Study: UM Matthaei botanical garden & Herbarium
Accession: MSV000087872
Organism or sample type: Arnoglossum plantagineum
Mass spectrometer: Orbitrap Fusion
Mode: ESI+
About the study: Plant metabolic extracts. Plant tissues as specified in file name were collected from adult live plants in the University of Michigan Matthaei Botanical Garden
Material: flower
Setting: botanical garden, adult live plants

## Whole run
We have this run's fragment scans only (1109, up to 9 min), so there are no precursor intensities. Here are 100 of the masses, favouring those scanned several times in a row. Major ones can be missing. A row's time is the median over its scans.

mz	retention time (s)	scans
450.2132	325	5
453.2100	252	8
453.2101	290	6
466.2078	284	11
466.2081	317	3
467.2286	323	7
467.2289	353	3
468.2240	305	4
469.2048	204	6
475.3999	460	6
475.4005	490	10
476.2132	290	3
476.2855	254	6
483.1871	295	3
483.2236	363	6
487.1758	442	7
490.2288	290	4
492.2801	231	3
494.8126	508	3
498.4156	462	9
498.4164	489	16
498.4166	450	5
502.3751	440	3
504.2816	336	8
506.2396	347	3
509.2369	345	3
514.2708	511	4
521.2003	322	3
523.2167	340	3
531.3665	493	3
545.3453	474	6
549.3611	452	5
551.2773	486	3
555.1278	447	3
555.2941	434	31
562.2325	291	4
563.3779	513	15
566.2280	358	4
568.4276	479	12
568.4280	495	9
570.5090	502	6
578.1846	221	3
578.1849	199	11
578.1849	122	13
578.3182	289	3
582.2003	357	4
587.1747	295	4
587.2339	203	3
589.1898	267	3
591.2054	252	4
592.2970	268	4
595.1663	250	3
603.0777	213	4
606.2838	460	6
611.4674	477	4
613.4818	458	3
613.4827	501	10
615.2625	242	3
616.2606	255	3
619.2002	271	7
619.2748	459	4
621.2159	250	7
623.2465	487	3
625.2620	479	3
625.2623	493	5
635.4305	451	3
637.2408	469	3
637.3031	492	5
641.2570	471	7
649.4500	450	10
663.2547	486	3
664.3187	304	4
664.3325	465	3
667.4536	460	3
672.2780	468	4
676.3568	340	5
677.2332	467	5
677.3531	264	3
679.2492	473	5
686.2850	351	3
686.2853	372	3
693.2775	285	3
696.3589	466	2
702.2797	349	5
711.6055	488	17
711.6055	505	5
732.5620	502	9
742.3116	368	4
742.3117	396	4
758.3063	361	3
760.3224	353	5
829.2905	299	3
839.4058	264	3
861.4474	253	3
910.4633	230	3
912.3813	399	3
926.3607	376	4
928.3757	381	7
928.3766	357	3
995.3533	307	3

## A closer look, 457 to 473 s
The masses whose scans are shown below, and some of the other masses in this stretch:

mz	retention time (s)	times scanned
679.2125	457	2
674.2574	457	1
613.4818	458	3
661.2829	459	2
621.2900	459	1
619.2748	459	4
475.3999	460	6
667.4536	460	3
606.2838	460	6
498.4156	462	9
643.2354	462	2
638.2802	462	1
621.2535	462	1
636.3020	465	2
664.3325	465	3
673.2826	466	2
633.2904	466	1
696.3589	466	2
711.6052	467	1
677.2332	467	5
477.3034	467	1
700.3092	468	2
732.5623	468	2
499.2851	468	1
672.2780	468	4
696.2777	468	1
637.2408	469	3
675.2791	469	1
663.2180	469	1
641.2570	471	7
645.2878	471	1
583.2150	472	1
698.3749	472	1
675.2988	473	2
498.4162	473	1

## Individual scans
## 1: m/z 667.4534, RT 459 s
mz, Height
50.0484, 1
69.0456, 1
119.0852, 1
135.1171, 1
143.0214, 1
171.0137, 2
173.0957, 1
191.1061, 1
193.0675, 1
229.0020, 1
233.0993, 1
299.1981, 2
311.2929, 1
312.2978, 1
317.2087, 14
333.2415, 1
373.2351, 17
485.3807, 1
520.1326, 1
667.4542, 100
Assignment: Ion C39H64NaO7+, likely [M+Na]+ of C39H64O7; structure open.
Ranked candidates for C39H64O7 [M+Na]+: DG(9D3/9D3/0:0), CCCc1oc(CCCCCCCCC(=O)OCC(CO)OC(=O)CCCCCCCCc2oc(CCC)c(C)c2C)c(C)c1C, p=0.48 | CCCCCCc1ccc(CCCCCCCC(=O)OCC(O)COC(=O)CCCCCCCc2ccc(CCCCCC)o2)o1, p=0.04 | other, p=0.48
Peak formulas, by exact mass: 173.0957 = C12H13O+ | 233.0993 = C8H18NaO6+ | 299.1981 = C18H28NaO2+ | 317.2087 = C18H30NaO3+ | 373.2351 = C21H34NaO4+ | 485.3807 = C26H54NaO6+ | 667.4542 = precursor

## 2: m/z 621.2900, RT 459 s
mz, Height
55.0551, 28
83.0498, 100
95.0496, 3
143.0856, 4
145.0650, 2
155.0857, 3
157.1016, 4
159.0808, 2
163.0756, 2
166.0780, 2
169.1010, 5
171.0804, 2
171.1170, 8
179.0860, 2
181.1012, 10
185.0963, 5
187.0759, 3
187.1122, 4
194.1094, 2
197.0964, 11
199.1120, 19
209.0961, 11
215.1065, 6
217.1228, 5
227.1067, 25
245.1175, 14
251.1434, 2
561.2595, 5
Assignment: Ion formula C32H45O12+; adduct and structure open.
Peak formulas, by exact mass: 55.0551 = C4H7+ | 83.0498 = C5H7O+ | 143.0856 = C11H11+ | 169.1010 = C13H13+ | 171.1170 = C13H15+ | 181.1012 = C14H13+ | 185.0963 = C13H13O+ | 187.1122 = C13H15O+ | 197.0964 = C14H13O+ | 199.1120 = C14H15O+ | 209.0961 = C15H13O+ | 215.1065 = C14H15O2+ | 217.1228 = C14H17O2+ | 227.1067 = C15H15O2+ | 245.1175 = C15H17O3+

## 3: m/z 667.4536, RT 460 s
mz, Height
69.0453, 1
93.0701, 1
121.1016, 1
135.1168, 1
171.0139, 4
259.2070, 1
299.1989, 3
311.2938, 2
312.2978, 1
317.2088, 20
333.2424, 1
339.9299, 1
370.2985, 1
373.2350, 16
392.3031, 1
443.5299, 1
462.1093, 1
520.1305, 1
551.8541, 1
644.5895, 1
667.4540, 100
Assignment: Ion C39H64NaO7+, likely [M+Na]+ of C39H64O7; structure open.
Ranked candidates for C39H64O7 [M+Na]+: DG(9D3/9D3/0:0), CCCc1oc(CCCCCCCCC(=O)OCC(CO)OC(=O)CCCCCCCCc2oc(CCC)c(C)c2C)c(C)c1C, p=0.48 | CCCCCCc1ccc(CCCCCCCC(=O)OCC(O)COC(=O)CCCCCCCc2ccc(CCCCCC)o2)o1, p=0.04 | other, p=0.48
Peak formulas, by exact mass: 259.2070 = C18H27O+ | 299.1989 = C18H28NaO2+ | 311.2938 = C20H39O2+ | 317.2088 = C18H30NaO3+ | 333.2424 = C21H33O3+ | 373.2350 = C21H34NaO4+ | 667.4540 = precursor

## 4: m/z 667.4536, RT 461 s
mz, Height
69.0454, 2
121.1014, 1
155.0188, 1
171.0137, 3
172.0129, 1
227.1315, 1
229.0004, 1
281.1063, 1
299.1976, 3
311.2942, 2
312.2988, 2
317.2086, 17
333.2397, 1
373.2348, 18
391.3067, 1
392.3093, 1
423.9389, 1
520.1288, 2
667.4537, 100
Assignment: Ion C39H64NaO7+, likely [M+Na]+ of C39H64O7; structure open.
Ranked candidates for C39H64O7 [M+Na]+: DG(9D3/9D3/0:0), CCCc1oc(CCCCCCCCC(=O)OCC(CO)OC(=O)CCCCCCCCc2oc(CCC)c(C)c2C)c(C)c1C, p=0.48 | CCCCCCc1ccc(CCCCCCCC(=O)OCC(O)COC(=O)CCCCCCCc2ccc(CCCCCC)o2)o1, p=0.04 | other, p=0.48
Peak formulas, by exact mass: 121.1014 = C9H13+ | 299.1976 = C18H28NaO2+ | 311.2942 = C20H39O2+ | 317.2086 = C18H30NaO3+ | 333.2397 = C19H34NaO3+ | 373.2348 = C21H34NaO4+ | 391.3067 = C21H43O6+ | 667.4537 = precursor

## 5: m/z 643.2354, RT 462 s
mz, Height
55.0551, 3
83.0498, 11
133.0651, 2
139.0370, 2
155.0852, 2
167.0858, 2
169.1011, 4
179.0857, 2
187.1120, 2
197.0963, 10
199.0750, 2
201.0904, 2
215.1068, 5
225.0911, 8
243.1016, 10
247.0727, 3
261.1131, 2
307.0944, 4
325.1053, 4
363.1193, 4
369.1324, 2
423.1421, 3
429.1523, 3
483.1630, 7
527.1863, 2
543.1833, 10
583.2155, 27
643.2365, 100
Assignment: Ion C31H40NaO13+, likely [M+Na]+ of C31H40O13; structure open. Class: Prenol lipids.
Peak formulas, by exact mass: 55.0551 = C4H7+ | 83.0498 = C5H7O+ | 133.0651 = C9H9O+ | 139.0370 = C5H8NaO3+ | 155.0852 = C12H11+ | 167.0858 = C13H11+ | 169.1011 = C13H13+ | 179.0857 = C14H11+ | 187.1120 = C13H15O+ | 197.0963 = C14H13O+ | 199.0750 = C13H11O2+ | 201.0904 = C13H13O2+ | 215.1068 = C14H15O2+ | 225.0911 = C15H13O2+ | 243.1016 = C15H15O3+ | 247.0727 = C15H12NaO2+ | 261.1131 = C15H17O4+ | 307.0944 = C17H16NaO4+ | 325.1053 = C17H18NaO5+ | 363.1193 = C20H20NaO5+ | 429.1523 = C21H26NaO8+ | 543.1833 = C26H32NaO11+ | 583.2155 = C29H36NaO11+ loss of C2H4O2 | 643.2365 = precursor

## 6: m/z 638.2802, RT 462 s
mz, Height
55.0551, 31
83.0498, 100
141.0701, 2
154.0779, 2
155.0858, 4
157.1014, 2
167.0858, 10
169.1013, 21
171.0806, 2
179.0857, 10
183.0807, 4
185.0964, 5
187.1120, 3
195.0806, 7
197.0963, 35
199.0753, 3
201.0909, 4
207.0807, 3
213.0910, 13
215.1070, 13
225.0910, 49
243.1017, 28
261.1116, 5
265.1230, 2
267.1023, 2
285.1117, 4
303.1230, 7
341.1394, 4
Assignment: Comes out with scan 5, and the two masses fit one molecule, C31H40O13, as [M+Na]+ there and [M+NH4]+ here. So this ion is probably C31H44NO13+.
Peak formulas, by exact mass: 55.0551 = C4H7+ | 83.0498 = C5H7O+ | 155.0858 = C12H11+ | 167.0858 = C13H11+ | 169.1013 = C13H13+ | 179.0857 = C14H11+ | 185.0964 = C13H13O+ | 195.0806 = C14H11O+ | 197.0963 = C14H13O+ | 201.0909 = C13H13O2+ | 213.0910 = C14H13O2+ | 215.1070 = C14H15O2+ | 225.0910 = C15H13O2+ | 243.1017 = C15H15O3+ | 261.1116 = C15H17O4+ | 303.1230 = C17H19O5+ | 341.1394 = C20H21O5+

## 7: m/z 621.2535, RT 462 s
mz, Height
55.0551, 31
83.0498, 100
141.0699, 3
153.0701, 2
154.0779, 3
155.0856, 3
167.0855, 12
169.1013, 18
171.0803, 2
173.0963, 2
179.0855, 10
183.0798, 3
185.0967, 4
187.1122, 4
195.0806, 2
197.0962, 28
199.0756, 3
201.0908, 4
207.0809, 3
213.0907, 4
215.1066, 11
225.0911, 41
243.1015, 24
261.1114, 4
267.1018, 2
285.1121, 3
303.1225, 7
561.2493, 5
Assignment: Comes out with scan 5, and together they fit one molecule, C31H40O13, as [M+Na]+ there and [M+H]+ here. So this ion is probably C31H41O13+.
Peak formulas, by exact mass: 55.0551 = C4H7+ | 83.0498 = C5H7O+ | 167.0855 = C13H11+ | 169.1013 = C13H13+ | 179.0855 = C14H11+ | 187.1122 = C13H15O+ | 197.0962 = C14H13O+ | 201.0908 = C13H13O2+ | 215.1066 = C14H15O2+ | 225.0911 = C15H13O2+ | 243.1015 = C15H15O3+ | 261.1114 = C15H17O4+ | 303.1225 = C17H19O5+

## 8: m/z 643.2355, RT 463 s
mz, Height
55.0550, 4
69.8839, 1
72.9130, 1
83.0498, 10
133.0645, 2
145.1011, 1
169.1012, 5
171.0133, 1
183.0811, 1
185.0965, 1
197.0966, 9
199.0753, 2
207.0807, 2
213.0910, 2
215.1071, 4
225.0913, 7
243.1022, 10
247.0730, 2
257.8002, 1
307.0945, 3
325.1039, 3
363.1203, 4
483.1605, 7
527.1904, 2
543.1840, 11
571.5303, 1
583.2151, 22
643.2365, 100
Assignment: Ion C31H40NaO13+, likely [M+Na]+ of C31H40O13; structure open. Class: Prenol lipids.
Peak formulas, by exact mass: 55.0550 = C4H7+ | 83.0498 = C5H7O+ | 133.0645 = C9H9O+ | 145.1011 = C11H13+ | 169.1012 = C13H13+ | 183.0811 = C13H11O+ | 185.0965 = C13H13O+ | 197.0966 = C14H13O+ | 199.0753 = C13H11O2+ | 207.0807 = C15H11O+ | 213.0910 = C14H13O2+ | 215.1071 = C14H15O2+ | 225.0913 = C15H13O2+ | 243.1022 = C15H15O3+ | 247.0730 = C15H12NaO2+ | 307.0945 = C17H16NaO4+ | 325.1039 = C17H18NaO5+ | 363.1203 = C20H20NaO5+ | 583.2151 = C29H36NaO11+ loss of C2H4O2 | 643.2365 = precursor

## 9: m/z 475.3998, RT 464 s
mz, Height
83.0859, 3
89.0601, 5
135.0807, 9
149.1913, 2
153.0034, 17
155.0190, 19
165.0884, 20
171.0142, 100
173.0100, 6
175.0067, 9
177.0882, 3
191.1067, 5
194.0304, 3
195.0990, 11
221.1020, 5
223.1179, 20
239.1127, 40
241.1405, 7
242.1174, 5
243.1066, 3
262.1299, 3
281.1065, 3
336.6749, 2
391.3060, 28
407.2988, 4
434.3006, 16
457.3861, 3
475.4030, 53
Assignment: By mass alone: 135.0807 C9H11O+, 89.0601 C4H9O2+. No confident formula. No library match.

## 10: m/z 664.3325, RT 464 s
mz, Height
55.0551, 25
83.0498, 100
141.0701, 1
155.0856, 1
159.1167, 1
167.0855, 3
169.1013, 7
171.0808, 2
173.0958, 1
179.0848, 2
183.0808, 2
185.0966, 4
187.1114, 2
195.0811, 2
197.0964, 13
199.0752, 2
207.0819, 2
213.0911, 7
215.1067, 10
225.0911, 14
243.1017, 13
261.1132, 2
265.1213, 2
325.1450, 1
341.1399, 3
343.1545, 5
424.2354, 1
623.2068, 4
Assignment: Ion C34H50NO12+, likely [M+NH4]+ of C34H46O12; structure open.
Peak formulas, by exact mass: 55.0551 = C4H7+ | 83.0498 = C5H7O+ | 169.1013 = C13H13+ | 197.0964 = C14H13O+ | 213.0911 = C14H13O2+ | 215.1067 = C14H15O2+ | 225.0911 = C15H13O2+ | 243.1017 = C15H15O3+ | 343.1545 = C20H23O5+

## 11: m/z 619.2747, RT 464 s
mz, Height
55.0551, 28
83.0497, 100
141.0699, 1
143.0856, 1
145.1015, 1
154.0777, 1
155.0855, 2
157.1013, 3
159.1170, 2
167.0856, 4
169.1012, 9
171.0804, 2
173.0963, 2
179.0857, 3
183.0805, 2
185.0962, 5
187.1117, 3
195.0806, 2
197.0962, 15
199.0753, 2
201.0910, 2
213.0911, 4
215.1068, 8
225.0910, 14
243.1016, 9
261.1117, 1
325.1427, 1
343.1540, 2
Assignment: Ion formula C32H43O12+; adduct and structure open.
Peak formulas, by exact mass: 55.0551 = C4H7+ | 83.0497 = C5H7O+ | 169.1012 = C13H13+ | 185.0962 = C13H13O+ | 197.0962 = C14H13O+ | 215.1068 = C14H15O2+ | 225.0910 = C15H13O2+ | 243.1016 = C15H15O3+

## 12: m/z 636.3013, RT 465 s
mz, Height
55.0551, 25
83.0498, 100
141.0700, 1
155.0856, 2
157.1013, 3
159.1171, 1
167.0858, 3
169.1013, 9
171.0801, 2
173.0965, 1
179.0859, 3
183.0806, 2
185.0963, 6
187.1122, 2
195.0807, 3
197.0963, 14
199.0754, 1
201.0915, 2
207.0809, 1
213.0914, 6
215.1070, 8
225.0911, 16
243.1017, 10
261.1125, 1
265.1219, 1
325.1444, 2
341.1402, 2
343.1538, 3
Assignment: Ion formula C32H46NO12+; adduct and structure open. Another ion of the same compound would help confirm this.
Peak formulas, by exact mass: 55.0551 = C4H7+ | 83.0498 = C5H7O+ | 169.1013 = C13H13+ | 185.0963 = C13H13O+ | 197.0963 = C14H13O+ | 213.0914 = C14H13O2+ | 215.1070 = C14H15O2+ | 225.0911 = C15H13O2+ | 243.1017 = C15H15O3+

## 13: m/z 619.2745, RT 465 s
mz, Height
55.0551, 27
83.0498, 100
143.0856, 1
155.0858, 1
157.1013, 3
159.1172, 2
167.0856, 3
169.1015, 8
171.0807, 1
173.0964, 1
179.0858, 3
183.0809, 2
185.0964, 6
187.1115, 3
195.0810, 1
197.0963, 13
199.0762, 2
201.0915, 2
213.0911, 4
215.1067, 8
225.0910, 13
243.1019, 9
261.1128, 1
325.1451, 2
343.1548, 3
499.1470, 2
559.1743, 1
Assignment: Ion formula C32H43O12+; adduct and structure open. Class: Prenol lipids.
Peak formulas, by exact mass: 55.0551 = C4H7+ | 83.0498 = C5H7O+ | 169.1015 = C13H13+ | 185.0964 = C13H13O+ | 197.0963 = C14H13O+ | 215.1067 = C14H15O2+ | 225.0910 = C15H13O2+ | 243.1019 = C15H15O3+

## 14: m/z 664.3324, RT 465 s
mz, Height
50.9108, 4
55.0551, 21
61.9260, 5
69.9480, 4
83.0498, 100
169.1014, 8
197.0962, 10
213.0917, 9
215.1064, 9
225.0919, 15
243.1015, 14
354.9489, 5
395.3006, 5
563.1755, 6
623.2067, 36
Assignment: Ion C34H50NO12+, likely [M+NH4]+ of C34H46O12; structure open.
Peak formulas, by exact mass: 55.0551 = C4H7+ | 83.0498 = C5H7O+ | 169.1014 = C13H13+ | 197.0962 = C14H13O+ | 213.0917 = C14H13O2+ | 215.1064 = C14H15O2+ | 225.0919 = C15H13O2+ | 243.1015 = C15H15O3+ | 395.3006 = C20H43O7+

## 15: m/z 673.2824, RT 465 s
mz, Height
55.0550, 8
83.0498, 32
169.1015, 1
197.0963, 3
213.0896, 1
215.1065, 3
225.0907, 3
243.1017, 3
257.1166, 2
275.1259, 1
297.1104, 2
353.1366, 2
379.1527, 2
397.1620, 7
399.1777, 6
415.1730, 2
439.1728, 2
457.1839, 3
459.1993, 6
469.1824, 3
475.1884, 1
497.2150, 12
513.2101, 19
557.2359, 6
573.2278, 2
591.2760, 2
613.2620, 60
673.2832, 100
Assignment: Ion C33H46NaO13+, likely [M+Na]+ of C33H46O13; structure open. Class: Prenol lipids.
Peak formulas, by exact mass: 55.0550 = C4H7+ | 83.0498 = C5H7O+ | 197.0963 = C14H13O+ | 215.1065 = C14H15O2+ | 225.0907 = C15H13O2+ | 243.1017 = C15H15O3+ | 397.1620 = C21H26NaO6+ | 399.1777 = C21H28NaO6+ | 459.1993 = C23H32NaO8+ | 469.1824 = C24H30NaO8+ | 613.2620 = C31H42NaO11+ loss of C2H4O2 | 673.2832 = precursor

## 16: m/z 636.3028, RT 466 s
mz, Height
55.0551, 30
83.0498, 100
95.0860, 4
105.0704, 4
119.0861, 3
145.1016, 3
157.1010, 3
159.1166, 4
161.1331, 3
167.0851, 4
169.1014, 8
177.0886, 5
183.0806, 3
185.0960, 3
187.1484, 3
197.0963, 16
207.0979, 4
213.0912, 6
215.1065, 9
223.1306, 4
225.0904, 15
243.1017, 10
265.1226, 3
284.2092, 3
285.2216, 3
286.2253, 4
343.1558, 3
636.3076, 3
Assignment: Tentative composition C32H46NO12+. Another ion of the same compound would help confirm this.
Peak formulas, by exact mass: 55.0551 = C4H7+ | 83.0498 = C5H7O+ | 169.1014 = C13H13+ | 197.0963 = C14H13O+ | 213.0912 = C14H13O2+ | 215.1065 = C14H15O2+ | 225.0904 = C15H13O2+ | 243.1017 = C15H15O3+ | 636.3076 = precursor

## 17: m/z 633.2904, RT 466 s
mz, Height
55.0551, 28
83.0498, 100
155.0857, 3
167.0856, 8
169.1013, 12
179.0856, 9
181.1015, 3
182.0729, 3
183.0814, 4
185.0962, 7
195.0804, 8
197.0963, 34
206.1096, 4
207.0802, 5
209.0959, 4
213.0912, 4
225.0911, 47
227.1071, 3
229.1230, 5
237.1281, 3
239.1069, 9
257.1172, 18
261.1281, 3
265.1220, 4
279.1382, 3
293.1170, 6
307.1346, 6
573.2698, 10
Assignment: Appears at about the same time as scan 15, and together they fit one molecule, C33H46O13, as [M+Na]+ there and [M+H-H2O]+ here. That would make the ion C33H45O12+.
Peak formulas, by exact mass: 55.0551 = C4H7+ | 83.0498 = C5H7O+ | 167.0856 = C13H11+ | 169.1013 = C13H13+ | 179.0856 = C14H11+ | 183.0814 = C13H11O+ | 185.0962 = C13H13O+ | 195.0804 = C14H11O+ | 197.0963 = C14H13O+ | 207.0802 = C15H11O+ | 213.0912 = C14H13O2+ | 225.0911 = C15H13O2+ | 229.1230 = C15H17O2+ | 239.1069 = C16H15O2+ | 257.1172 = C16H17O3+ | 293.1170 = C19H17O3+ | 307.1346 = C20H19O3+ | 573.2698 = C31H41O10+ loss of C2H4O2

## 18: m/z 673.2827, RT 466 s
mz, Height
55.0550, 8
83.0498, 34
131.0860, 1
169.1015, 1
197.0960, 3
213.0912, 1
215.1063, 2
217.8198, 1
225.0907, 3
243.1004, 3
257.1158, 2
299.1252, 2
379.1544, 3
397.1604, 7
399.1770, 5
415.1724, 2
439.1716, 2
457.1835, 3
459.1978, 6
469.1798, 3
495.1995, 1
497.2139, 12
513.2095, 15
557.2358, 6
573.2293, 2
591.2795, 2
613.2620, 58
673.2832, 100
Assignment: Ion C33H46NaO13+, likely [M+Na]+ of C33H46O13; structure open. Class: Prenol lipids.
Peak formulas, by exact mass: 55.0550 = C4H7+ | 83.0498 = C5H7O+ | 197.0960 = C14H13O+ | 225.0907 = C15H13O2+ | 243.1004 = C13H16NaO3+ | 379.1544 = C23H23O5+ | 399.1770 = C21H28NaO6+ | 457.1835 = C23H30NaO8+ | 459.1978 = C23H32NaO8+ | 497.2139 = C26H34NaO8+ | 513.2095 = C26H34NaO9+ | 613.2620 = C31H42NaO11+ loss of C2H4O2 | 673.2832 = precursor

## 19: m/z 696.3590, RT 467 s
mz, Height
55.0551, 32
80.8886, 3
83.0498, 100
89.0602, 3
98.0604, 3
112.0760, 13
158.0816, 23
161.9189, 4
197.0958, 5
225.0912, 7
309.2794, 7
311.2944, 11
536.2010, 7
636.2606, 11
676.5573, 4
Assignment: Tentative composition C35H54NO13+. This scan alone may not settle the call.
Peak formulas, by exact mass: 55.0551 = C4H7+ | 83.0498 = C5H7O+ | 158.0816 = C7H12NO3+ | 197.0958 = C14H13O+ | 225.0912 = C15H13O2+ | 309.2794 = C20H37O2+ | 311.2944 = C20H39O2+

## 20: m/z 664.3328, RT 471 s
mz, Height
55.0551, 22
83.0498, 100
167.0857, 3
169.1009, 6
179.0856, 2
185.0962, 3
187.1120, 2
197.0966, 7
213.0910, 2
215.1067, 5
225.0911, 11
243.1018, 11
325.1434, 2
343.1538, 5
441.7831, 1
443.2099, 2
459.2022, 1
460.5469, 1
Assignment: Ion C34H50NO12+, likely [M+NH4]+ of C34H46O12; structure open.
Peak formulas, by exact mass: 55.0551 = C4H7+ | 83.0498 = C5H7O+ | 169.1009 = C13H13+ | 197.0966 = C14H13O+ | 215.1067 = C14H15O2+ | 225.0911 = C15H13O2+ | 243.1018 = C15H15O3+ | 343.1538 = C20H23O5+

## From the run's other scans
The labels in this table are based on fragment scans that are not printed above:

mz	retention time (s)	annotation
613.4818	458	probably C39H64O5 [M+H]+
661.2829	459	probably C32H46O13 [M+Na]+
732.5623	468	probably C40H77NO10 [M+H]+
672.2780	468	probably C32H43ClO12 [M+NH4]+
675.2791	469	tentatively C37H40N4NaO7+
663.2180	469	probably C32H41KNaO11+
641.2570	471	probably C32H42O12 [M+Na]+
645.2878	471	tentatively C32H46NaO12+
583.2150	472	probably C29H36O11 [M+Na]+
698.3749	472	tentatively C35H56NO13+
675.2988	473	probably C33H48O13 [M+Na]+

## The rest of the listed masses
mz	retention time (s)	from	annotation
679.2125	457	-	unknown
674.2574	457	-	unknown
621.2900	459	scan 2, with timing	probably [M+H-H2O]+ of the molecule that gives 661.2829 (C32H46O13)
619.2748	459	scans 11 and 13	C32H43O12+
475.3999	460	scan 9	unknown
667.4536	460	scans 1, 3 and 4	probably C39H64O7 [M+Na]+
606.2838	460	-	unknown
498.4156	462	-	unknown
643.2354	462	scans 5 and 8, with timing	probably [M+Na]+ of the molecule that gives 621.2535 (C31H40O13)
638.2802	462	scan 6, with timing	probably [M+NH4]+ of the molecule that gives 621.2535 (C31H40O13)
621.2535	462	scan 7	probably C31H40O13 [M+H]+
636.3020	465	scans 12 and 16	probably C32H46NO12+
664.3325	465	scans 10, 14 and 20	probably C34H46O12 [M+NH4]+
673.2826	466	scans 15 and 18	probably C33H46O13 [M+Na]+
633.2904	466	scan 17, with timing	probably [M+H-H2O]+ of the molecule that gives 673.2826 (C33H46O13)
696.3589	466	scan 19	tentatively C35H54NO13+
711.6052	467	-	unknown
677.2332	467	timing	probably [M+Na]+ of the molecule that gives 672.2780 (C32H43ClO12)
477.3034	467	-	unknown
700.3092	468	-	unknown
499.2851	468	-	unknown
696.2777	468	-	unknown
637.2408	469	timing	probably [M+H-H2O]+ of the molecule that gives 672.2780 (C32H43ClO12)
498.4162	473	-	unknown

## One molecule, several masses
- At 459 s, 2 masses probably come from one molecule, C32H46O13: 661.2829 [M+Na]+ and 621.2900 [M+H-H2O]+.
- At 462 s, 3 masses probably come from one molecule, C31H40O13: 621.2535 [M+H]+, 643.2354 [M+Na]+ and 638.2802 [M+NH4]+.
- At 466 s, 2 masses probably come from one molecule, C33H46O13: 673.2826 [M+Na]+ and 633.2904 [M+H-H2O]+.
- At 468 s, 3 masses probably come from one molecule, C32H43ClO12: 672.2780 [M+NH4]+, 677.2332 [M+Na]+ and 637.2408 [M+H-H2O]+.